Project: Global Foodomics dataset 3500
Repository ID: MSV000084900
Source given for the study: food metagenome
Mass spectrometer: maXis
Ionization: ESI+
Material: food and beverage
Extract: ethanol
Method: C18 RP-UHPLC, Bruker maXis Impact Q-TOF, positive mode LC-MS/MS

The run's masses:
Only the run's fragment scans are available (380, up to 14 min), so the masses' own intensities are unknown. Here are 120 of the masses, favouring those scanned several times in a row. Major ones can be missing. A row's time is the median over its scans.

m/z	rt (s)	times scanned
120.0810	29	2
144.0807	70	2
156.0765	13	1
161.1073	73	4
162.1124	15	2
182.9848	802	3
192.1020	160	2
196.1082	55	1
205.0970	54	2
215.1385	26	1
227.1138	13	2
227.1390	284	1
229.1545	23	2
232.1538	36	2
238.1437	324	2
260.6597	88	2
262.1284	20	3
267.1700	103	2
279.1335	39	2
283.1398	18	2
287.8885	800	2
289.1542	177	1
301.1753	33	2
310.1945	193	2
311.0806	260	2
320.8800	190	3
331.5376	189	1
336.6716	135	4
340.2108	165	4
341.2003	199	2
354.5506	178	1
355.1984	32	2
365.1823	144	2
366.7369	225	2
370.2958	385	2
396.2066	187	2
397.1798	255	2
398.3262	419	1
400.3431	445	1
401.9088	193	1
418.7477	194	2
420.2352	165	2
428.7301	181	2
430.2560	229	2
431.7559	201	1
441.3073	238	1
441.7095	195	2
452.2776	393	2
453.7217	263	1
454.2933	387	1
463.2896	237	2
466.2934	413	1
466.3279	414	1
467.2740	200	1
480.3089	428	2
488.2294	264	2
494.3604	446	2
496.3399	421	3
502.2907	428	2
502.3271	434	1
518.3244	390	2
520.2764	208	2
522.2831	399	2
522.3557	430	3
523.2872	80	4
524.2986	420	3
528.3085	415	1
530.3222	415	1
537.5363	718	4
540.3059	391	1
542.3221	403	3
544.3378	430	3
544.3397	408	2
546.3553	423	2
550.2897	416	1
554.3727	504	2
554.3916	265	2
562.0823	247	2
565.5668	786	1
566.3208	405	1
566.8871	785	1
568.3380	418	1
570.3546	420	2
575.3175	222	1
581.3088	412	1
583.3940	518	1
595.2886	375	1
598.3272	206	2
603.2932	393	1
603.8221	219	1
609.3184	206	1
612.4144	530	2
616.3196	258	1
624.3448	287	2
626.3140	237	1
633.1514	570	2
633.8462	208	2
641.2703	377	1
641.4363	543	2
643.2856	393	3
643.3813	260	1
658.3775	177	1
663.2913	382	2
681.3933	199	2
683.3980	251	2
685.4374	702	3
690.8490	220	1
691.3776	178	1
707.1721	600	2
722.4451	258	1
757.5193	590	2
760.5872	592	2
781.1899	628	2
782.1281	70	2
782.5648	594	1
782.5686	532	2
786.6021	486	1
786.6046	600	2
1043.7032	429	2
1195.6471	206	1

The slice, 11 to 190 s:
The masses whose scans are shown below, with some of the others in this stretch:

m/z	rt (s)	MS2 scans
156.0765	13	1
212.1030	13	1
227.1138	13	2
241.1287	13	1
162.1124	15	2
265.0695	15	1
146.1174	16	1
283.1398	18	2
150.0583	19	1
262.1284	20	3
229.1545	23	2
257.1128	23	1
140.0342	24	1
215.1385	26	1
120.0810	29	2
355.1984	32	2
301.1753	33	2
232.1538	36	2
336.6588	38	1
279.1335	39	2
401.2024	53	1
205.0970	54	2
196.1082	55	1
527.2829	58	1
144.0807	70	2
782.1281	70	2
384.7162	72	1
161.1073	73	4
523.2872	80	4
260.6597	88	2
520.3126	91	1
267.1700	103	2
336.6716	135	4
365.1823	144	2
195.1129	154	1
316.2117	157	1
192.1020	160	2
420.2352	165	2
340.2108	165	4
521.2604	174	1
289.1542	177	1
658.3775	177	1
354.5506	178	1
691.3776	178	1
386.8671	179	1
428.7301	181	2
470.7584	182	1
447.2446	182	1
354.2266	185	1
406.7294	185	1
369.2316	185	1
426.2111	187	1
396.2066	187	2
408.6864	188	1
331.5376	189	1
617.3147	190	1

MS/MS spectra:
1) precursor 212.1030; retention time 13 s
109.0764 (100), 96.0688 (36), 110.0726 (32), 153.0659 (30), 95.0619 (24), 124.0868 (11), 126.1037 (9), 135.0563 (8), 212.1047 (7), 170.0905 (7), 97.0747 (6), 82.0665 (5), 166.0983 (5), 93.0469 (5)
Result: [M+H]+ of C9H13N3O3, probably N-Acetyl-3-methylhistidine, CC(=O)NC(Cc1cncn1C)C(=O)O. Confidence 0.77. Likely class: Carboxylic acids and derivatives.
Chance of each structure for C9H13N3O3 [M+H]+:
  77% N-Acetyl-3-methylhistidine, CC(=O)NC(Cc1cncn1C)C(=O)O
  3% N-Acetyl-1-methyl-histidine, CC(=O)NC(Cc1cn(C)cn1)C(=O)O
  20% not listed
Assigned peaks:
  m/z 109.0764 C6H9N2+ (loss of C3H5NO3)
  m/z 110.0726 C5H8N3+ histidine immonium
  m/z 124.0868 C6H10N3+ (loss of C3H4O3)
  m/z 126.1037 C6H12N3+ (loss of C3H2O3)
  m/z 135.0563 C7H7N2O+ (loss of C2H7NO2)
  m/z 153.0659 C7H9N2O2+ (loss of C2H5NO)
  m/z 166.0983 C8H12N3O+ (loss of CH2O2)
  m/z 212.1047 precursor

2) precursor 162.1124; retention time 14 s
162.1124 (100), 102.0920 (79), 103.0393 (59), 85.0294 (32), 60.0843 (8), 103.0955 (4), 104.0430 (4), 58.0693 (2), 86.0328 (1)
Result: The ion is C7H16NO3+. Confidence 1.00.
Assigned peaks:
  m/z 85.0294 C4H5O2+
  m/z 102.0920 C5H12NO+ (loss of C2H4O2)
  m/z 103.0393 C4H7O3+ (loss of C3H9N)
  m/z 162.1124 precursor

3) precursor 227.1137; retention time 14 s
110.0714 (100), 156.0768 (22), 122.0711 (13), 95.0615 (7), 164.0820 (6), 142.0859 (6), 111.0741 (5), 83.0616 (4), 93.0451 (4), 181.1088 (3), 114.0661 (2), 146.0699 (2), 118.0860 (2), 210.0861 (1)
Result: Level 2: Carnosine | C9H14N4O3 | [M+H]+ | NCCC(O)=NC(Cc1cnc[nH]1)C(=O)O Isomers are not excluded.
Assigned peaks:
  m/z 83.0616 C4H7N2+ (loss of C5H8N2O3)
  m/z 93.0451 C5H5N2+ (loss of C4H10N2O3)
  m/z 95.0615 C5H7N2+ (loss of C4H8N2O3)
  m/z 110.0714 C5H8N3+ histidine immonium
  m/z 122.0711 C6H8N3+ (loss of C3H7NO3)
  m/z 156.0768 C6H10N3O2+ (loss of C3H5NO)
  m/z 164.0820 C8H10N3O+ (loss of CH5NO2)
  m/z 181.1088 C8H13N4O+ (loss of CH2O2)

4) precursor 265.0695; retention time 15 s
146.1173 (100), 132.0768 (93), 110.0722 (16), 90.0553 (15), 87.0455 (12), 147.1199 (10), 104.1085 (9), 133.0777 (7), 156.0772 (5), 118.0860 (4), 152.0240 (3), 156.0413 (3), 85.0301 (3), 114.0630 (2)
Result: Elutes with scan 3, and the two masses fit one molecule, C9H14N4O3, as [M+H]+ there and [M+K]+ here. The ion is then C9H14KN4O3+.
Assigned peaks:
  m/z 90.0553 C3H8NO2+ (loss of C6H6KN3O)
  m/z 110.0722 C5H8N3+ (loss of C4H6KNO3)
  m/z 132.0768 C4H10N3O2+ (loss of C5H4KNO)
  m/z 156.0772 C6H10N3O2+ (loss of C3H4KNO)

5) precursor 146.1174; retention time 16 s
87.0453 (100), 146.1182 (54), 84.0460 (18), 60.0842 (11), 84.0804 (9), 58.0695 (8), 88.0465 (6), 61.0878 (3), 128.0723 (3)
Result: Ion formula probably C7H16NO2+. A better scan would help confirm this. Confidence 0.89.
Chance of each structure for C7H16NO2 [M]+:
  46% Acetylcholine, CC(=O)OCC[N+](C)(C)C
  8% Deoxycarnitine, C[N+](C)(C)CCCC(=O)O
  46% not listed
Assigned peaks:
  m/z 84.0804 C5H10N+ (loss of C2H6O2)
  m/z 87.0453 C4H7O2+ (loss of C3H9N)
  m/z 146.1182 precursor

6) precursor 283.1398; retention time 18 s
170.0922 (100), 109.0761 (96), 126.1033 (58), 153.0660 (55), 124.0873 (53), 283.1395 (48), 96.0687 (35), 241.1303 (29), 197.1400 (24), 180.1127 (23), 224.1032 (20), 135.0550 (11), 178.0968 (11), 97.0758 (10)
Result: The ion is C12H19N4O4+. Confidence 1.00.
Assigned peaks:
  m/z 97.0758 C5H9N2+ (loss of C7H10N2O4)
  m/z 109.0761 C6H9N2+ (loss of C6H10N2O4)
  m/z 124.0873 C6H10N3+ (loss of C6H9NO4)
  m/z 126.1033 C6H12N3+ (loss of C6H7NO4)
  m/z 135.0550 C7H7N2O+ (loss of C5H12N2O3)
  m/z 153.0660 C7H9N2O2+ (loss of C5H10N2O2)
  m/z 170.0922 C7H12N3O2+ (loss of C5H7NO2)
  m/z 197.1400 C9H17N4O+ (loss of C3H2O3)
  m/z 224.1032 C10H14N3O3+ (loss of C2H5NO)
  m/z 241.1303 C10H17N4O3+ (loss of C2H2O)
  m/z 283.1395 precursor

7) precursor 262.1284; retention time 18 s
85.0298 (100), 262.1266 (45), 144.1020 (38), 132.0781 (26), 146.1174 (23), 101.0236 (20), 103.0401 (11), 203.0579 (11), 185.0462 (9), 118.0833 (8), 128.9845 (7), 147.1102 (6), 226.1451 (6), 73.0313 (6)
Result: Lipid: CAR 4:1;O2 (C11H19NO6, [M+H]+).
Assigned peaks:
  m/z 101.0236 C4H5O3+ (loss of C7H15NO3)
  m/z 103.0401 C4H7O3+ (loss of C7H13NO3)
  m/z 144.1020 C7H14NO2+ (loss of C4H6O4)
  m/z 146.1174 C7H16NO2+ (loss of C4H4O4)
  m/z 262.1266 precursor

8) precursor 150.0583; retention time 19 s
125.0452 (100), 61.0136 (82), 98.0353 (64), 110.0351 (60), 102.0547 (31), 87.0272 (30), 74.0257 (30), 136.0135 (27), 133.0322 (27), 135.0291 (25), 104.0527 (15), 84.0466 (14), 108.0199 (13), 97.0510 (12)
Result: Ion formula probably C5H12NO2S+. Much of the strong signal is not assigned to this ion.

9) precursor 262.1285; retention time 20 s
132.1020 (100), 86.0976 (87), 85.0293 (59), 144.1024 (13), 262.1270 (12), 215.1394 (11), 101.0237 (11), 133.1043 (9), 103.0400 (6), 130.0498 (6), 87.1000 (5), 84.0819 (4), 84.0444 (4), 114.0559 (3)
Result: Level 3: CAR 4:1;O2 | C11H19NO6 | [M+H]+.
Assigned peaks:
  m/z 84.0819 C5H10N+ (loss of C6H10O6)
  m/z 85.0293 C4H5O2+ (loss of C7H15NO4)
  m/z 86.0976 C5H12N+ (loss of C6H8O6)
  m/z 101.0237 C4H5O3+ (loss of C7H15NO3)
  m/z 103.0400 C4H7O3+ (loss of C7H13NO3)
  m/z 130.0498 C5H8NO3+ (loss of C6H12O3)
  m/z 132.1020 C6H14NO2+ (loss of C5H6O4)
  m/z 144.1024 C7H14NO2+ (loss of C4H6O4)
  m/z 262.1270 precursor

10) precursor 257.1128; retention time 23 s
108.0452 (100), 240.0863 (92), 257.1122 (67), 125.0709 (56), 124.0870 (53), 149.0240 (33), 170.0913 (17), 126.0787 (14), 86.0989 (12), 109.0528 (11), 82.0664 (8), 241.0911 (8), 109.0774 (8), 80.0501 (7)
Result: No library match. No confident formula. Neutral losses: NH3 to 240.0863, C5H8O4 to 125.0709. Small ions: 124.0870 C6H10N3+, 108.0452 C6H6NO+, 80.0501 C5H6N+.

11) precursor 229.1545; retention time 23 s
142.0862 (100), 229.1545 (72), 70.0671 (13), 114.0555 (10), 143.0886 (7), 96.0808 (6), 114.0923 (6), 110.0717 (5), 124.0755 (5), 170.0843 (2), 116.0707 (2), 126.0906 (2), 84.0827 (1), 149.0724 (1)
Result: [M]+ of C11H21N2O3; best candidate, uncertain: Tmap, CC(C(=O)N1CCCC1C(=O)[O-])[N+](C)(C)C. Confidence 0.68.
Chance of each structure:
  68% Tmap, CC(C(=O)N1CCCC1C(=O)[O-])[N+](C)(C)C as [M]+
  3% C[N+](C)(C)CCC(=O)N1CCCC1C(=O)O as [M]+ (in silico)
  29% not listed
Assigned peaks:
  m/z 96.0808 C6H10N+ (loss of C5H11NO3)
  m/z 114.0555 C5H8NO2+ (loss of C6H13NO)
  m/z 114.0923 C6H12NO+ (loss of C5H9NO2)
  m/z 124.0755 C7H10NO+ (loss of C4H11NO2)
  m/z 142.0862 C7H12NO2+ (loss of C4H9NO)
  m/z 229.1545 precursor

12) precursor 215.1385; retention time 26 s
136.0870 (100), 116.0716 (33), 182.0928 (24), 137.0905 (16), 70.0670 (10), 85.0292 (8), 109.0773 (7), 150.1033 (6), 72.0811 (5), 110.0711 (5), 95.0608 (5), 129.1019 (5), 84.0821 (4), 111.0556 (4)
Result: The ion is C10H19N2O3+. A better scan would help confirm this.

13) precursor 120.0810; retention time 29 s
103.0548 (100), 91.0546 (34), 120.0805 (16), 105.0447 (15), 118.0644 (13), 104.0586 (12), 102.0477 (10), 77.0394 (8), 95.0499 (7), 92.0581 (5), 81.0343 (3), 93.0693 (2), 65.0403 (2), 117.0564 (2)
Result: The ion is C8H10N+. A better scan would help confirm this. Confidence 0.98.
Assigned peaks:
  m/z 77.0394 C6H5+ (loss of C2H5N)
  m/z 91.0546 C7H7+ (loss of CH3N)
  m/z 103.0548 C8H7+ (loss of NH3)
  m/z 120.0805 precursor

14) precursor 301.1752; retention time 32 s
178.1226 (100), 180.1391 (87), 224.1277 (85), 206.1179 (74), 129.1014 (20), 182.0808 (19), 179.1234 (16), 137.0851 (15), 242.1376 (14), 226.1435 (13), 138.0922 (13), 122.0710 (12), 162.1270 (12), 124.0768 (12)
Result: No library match. No confident formula. Neutral losses: C2H5NO2 to 226.1435. Small ions: 138.0922 C8H12NO+, 124.0768 C7H10NO+.

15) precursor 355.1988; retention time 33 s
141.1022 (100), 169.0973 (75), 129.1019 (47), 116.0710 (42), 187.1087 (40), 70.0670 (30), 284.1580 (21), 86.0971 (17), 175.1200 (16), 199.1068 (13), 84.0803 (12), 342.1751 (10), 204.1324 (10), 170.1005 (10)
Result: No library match. No confident formula. Small ions: 116.0710 C5H10NO2+, 86.0971 C5H12N+.

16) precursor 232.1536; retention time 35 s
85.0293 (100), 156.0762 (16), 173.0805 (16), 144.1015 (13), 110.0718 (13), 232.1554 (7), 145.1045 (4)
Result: acylcarnitine; CAR 4:0; C11H21NO4; [M+H]+.
Assigned peaks:
  m/z 85.0293 C4H5O2+ (loss of C7H17NO2)
  m/z 144.1015 C7H14NO2+ (loss of C4H8O2)
  m/z 173.0805 C8H13O4+ (loss of C3H9N)
  m/z 232.1554 precursor

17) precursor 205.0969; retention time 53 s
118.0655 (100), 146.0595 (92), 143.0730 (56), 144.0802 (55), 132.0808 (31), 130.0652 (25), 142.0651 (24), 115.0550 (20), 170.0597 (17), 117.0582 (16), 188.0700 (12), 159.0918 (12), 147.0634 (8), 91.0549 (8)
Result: Tryptophan, C11H12N2O2, [M+H]+, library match (level 2). SMILES NC(Cc1c[nH]c2ccccc12)C(=O)O.
Assigned peaks:
  m/z 91.0549 C7H7+ (loss of C4H6N2O2)
  m/z 115.0550 C9H7+ (loss of C2H6N2O2)
  m/z 117.0582 C8H7N+•
  m/z 118.0655 C8H8N+ (loss of C3H5NO2)
  m/z 130.0652 C9H8N+ indolylmethyl (quinolinium)
  m/z 132.0808 C9H10N+ (loss of C2H3NO2)
  m/z 142.0651 C10H8N+ (loss of CH5NO2)
  m/z 143.0730 C10H9N+•
  m/z 159.0918 C10H11N2+ tryptophan immonium
  m/z 170.0597 C11H8NO+ (loss of H2O + NH3)

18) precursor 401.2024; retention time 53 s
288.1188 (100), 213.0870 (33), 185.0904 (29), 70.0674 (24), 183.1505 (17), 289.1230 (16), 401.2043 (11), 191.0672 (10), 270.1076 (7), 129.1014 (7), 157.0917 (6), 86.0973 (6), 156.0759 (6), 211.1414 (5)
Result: C17H29N4O7+; most likely C17H28N4O7 as [M+H]+. No structure assigned.

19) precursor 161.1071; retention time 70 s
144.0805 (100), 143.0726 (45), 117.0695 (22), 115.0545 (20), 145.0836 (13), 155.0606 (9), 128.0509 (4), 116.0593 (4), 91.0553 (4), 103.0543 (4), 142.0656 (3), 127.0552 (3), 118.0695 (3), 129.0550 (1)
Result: The ion is C10H13N2+. This ion alone may not settle the call. Confidence 0.96.
Assigned peaks:
  m/z 91.0553 C7H7+ (loss of C3H6N2)
  m/z 115.0545 C9H7+ (loss of CH6N2)
  m/z 117.0695 C9H9+ (loss of CH4N2)
  m/z 143.0726 C10H9N+•
  m/z 144.0805 C10H10N+ (loss of NH3)

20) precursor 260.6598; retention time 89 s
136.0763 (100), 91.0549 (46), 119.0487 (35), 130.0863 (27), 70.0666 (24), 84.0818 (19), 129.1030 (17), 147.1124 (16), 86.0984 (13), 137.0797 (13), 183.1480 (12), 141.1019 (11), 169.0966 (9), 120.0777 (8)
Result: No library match. No confident formula.

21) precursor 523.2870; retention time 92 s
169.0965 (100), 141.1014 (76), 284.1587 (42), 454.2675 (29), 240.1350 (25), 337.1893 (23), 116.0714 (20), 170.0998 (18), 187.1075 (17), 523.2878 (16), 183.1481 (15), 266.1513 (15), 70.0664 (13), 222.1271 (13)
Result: [M+H]+ of C24H38N6O7; probably CC(N)C(=O)N1CCCC1C(=O)NC(C)C(=O)N1CCCC1C(=O)NC(C)C(=O)N1CCCC1C(=O)O or a near isomer. Confidence 0.75.
Assigned peaks:
  m/z 116.0714 C5H10NO2+
  m/z 169.0965 C6H11N5O+•
  m/z 240.1350 C11H18N3O3+
  m/z 266.1513 C13H20N3O3+
  m/z 337.1893 C16H25N4O4+ (loss of C8H14N2O3)
  m/z 454.2675 C21H36N5O6+ (loss of C3H3NO)
  m/z 523.2878 precursor

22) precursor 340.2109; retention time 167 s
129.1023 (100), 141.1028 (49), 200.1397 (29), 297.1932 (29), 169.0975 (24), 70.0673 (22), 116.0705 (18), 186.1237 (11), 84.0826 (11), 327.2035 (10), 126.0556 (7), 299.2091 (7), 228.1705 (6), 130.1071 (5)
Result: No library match. No confident formula. Small ions: 141.1028 C7H13N2O+, 126.0556 C6H8NO2+, 116.0705 C5H10NO2+.

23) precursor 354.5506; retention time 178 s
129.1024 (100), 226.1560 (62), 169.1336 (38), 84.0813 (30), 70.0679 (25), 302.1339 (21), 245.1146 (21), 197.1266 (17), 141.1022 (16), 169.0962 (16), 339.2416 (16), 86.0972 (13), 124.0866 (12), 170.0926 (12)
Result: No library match. No confident formula. Small ions: 86.0972 C5H12N+, 84.0813 C5H10N+.

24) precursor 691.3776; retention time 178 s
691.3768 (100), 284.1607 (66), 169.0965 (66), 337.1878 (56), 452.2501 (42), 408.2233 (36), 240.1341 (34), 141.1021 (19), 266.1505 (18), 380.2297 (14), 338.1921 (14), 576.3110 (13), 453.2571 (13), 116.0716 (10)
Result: C32H51N8O9+; most likely C32H50N8O9 as [M+H]+. No structure assigned. Confidence 0.78.
Chance of each structure for C32H50N8O9 [M+H]+:
  40% CC(N)C(=O)N1CCCC1C(=O)NC(C)C(=O)N1CCCC1C(=O)NC(C)C(=O)N1CCCC1C(=O)NC(C)C(=O)N1CCCC1C(=O)O
  60% not listed
Assigned peaks:
  m/z 116.0716 C5H10NO2+
  m/z 141.1021 C7H13N2O+
  m/z 169.0965 C6H11N5O+•
  m/z 240.1341 C9H16N6O2+•
  m/z 266.1505 C13H20N3O3+
  m/z 284.1607 C13H22N3O4+
  m/z 691.3768 precursor

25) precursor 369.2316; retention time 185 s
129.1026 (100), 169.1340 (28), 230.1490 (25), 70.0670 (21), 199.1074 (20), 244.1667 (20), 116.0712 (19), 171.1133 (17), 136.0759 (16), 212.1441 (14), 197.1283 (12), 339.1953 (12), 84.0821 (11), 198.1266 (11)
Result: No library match. No confident formula. Small ions: 171.1133 C8H15N2O2+, 169.1340 C9H17N2O+, 136.0759 C8H10NO+, 129.1026 C6H13N2O+, 116.0712 C5H10NO2+.

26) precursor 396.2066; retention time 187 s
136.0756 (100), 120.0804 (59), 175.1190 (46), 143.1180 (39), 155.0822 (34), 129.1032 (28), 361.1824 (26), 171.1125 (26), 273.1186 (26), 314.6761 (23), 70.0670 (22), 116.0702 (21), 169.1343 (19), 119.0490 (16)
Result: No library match. No confident formula. Small ions: 169.1343 C9H17N2O+, 155.0822 C7H11N2O2+, 129.1032 C6H13N2O+.

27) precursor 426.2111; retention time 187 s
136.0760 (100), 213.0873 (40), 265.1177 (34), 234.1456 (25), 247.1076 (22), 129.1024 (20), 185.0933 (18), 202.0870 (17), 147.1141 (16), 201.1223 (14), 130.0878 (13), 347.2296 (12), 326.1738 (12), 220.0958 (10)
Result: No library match. No confident formula. Small ions: 136.0760 C8H10NO+.

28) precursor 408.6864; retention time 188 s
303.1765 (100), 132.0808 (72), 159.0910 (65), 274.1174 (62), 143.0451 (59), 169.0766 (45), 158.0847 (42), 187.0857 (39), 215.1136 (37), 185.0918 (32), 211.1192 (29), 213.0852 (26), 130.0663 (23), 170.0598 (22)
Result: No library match. No confident formula. Small ions: 143.0451 C5H7N2O3+, 132.0808 C9H10N+, 130.0663 C9H8N+.

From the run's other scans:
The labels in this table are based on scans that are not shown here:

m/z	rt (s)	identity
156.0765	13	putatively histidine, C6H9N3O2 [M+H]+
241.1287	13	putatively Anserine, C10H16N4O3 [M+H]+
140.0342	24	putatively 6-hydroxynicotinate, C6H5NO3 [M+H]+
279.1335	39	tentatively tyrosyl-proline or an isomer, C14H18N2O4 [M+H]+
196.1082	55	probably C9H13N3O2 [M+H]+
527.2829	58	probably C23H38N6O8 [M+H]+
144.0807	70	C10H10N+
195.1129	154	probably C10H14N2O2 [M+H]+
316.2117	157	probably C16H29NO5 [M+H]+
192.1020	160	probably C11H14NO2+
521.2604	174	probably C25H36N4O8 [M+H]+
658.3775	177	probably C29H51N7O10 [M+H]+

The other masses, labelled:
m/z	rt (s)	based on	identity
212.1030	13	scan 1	likely N-Acetyl-3-methylhistidine, C9H13N3O3 [M+H]+
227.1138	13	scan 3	putatively Carnosine, C9H14N4O3 [M+H]+
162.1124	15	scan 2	C7H16NO3+
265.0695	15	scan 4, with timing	probably [M+K]+ of the molecule that gives 227.1138 (putatively Carnosine)
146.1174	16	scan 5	tentatively C7H16NO2+
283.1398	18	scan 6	C12H19N4O4+
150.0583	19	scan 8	tentatively C5H12NO2S+ (the spectrum may be mixed)
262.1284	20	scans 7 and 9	CAR 4:1;O2, C11H19NO6 [M+H]+
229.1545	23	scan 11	tentatively Tmap, C11H21N2O3 [M]+
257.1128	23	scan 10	unlabelled
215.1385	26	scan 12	probably C10H19N2O3+
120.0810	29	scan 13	probably C8H10N+
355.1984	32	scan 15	unlabelled
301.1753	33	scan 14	unlabelled
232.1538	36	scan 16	CAR 4:0, C11H21NO4 [M+H]+
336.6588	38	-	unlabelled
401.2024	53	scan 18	probably C17H28N4O7 [M+H]+
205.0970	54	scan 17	putatively Tryptophan, C11H12N2O2 [M+H]+
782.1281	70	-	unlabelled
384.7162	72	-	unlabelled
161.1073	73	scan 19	probably C10H13N2+
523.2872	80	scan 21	likely CC(N)C(=O)N1CCCC1C(=O)NC(C)C(=O)N1CCCC1C(=O)NC(C)C(=O)N1CCCC1C(=O)O or an isomer, C24H38N6O7 [M+H]+
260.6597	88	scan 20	unlabelled
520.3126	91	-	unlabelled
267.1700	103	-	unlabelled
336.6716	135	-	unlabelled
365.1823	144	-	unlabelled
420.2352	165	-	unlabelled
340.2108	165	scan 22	unlabelled
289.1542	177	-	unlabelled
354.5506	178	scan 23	unlabelled
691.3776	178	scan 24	probably C32H50N8O9 [M+H]+
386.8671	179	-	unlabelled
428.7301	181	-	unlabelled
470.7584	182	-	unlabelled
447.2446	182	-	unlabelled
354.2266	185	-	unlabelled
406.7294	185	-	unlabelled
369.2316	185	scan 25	unlabelled
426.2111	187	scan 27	unlabelled
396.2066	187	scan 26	unlabelled
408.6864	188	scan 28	unlabelled
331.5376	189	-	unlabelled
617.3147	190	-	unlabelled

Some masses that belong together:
- At 13 s, 2 masses probably come from one molecule, putatively Carnosine (C9H14N4O3): 227.1138 [M+H]+ and 265.0695 [M+K]+.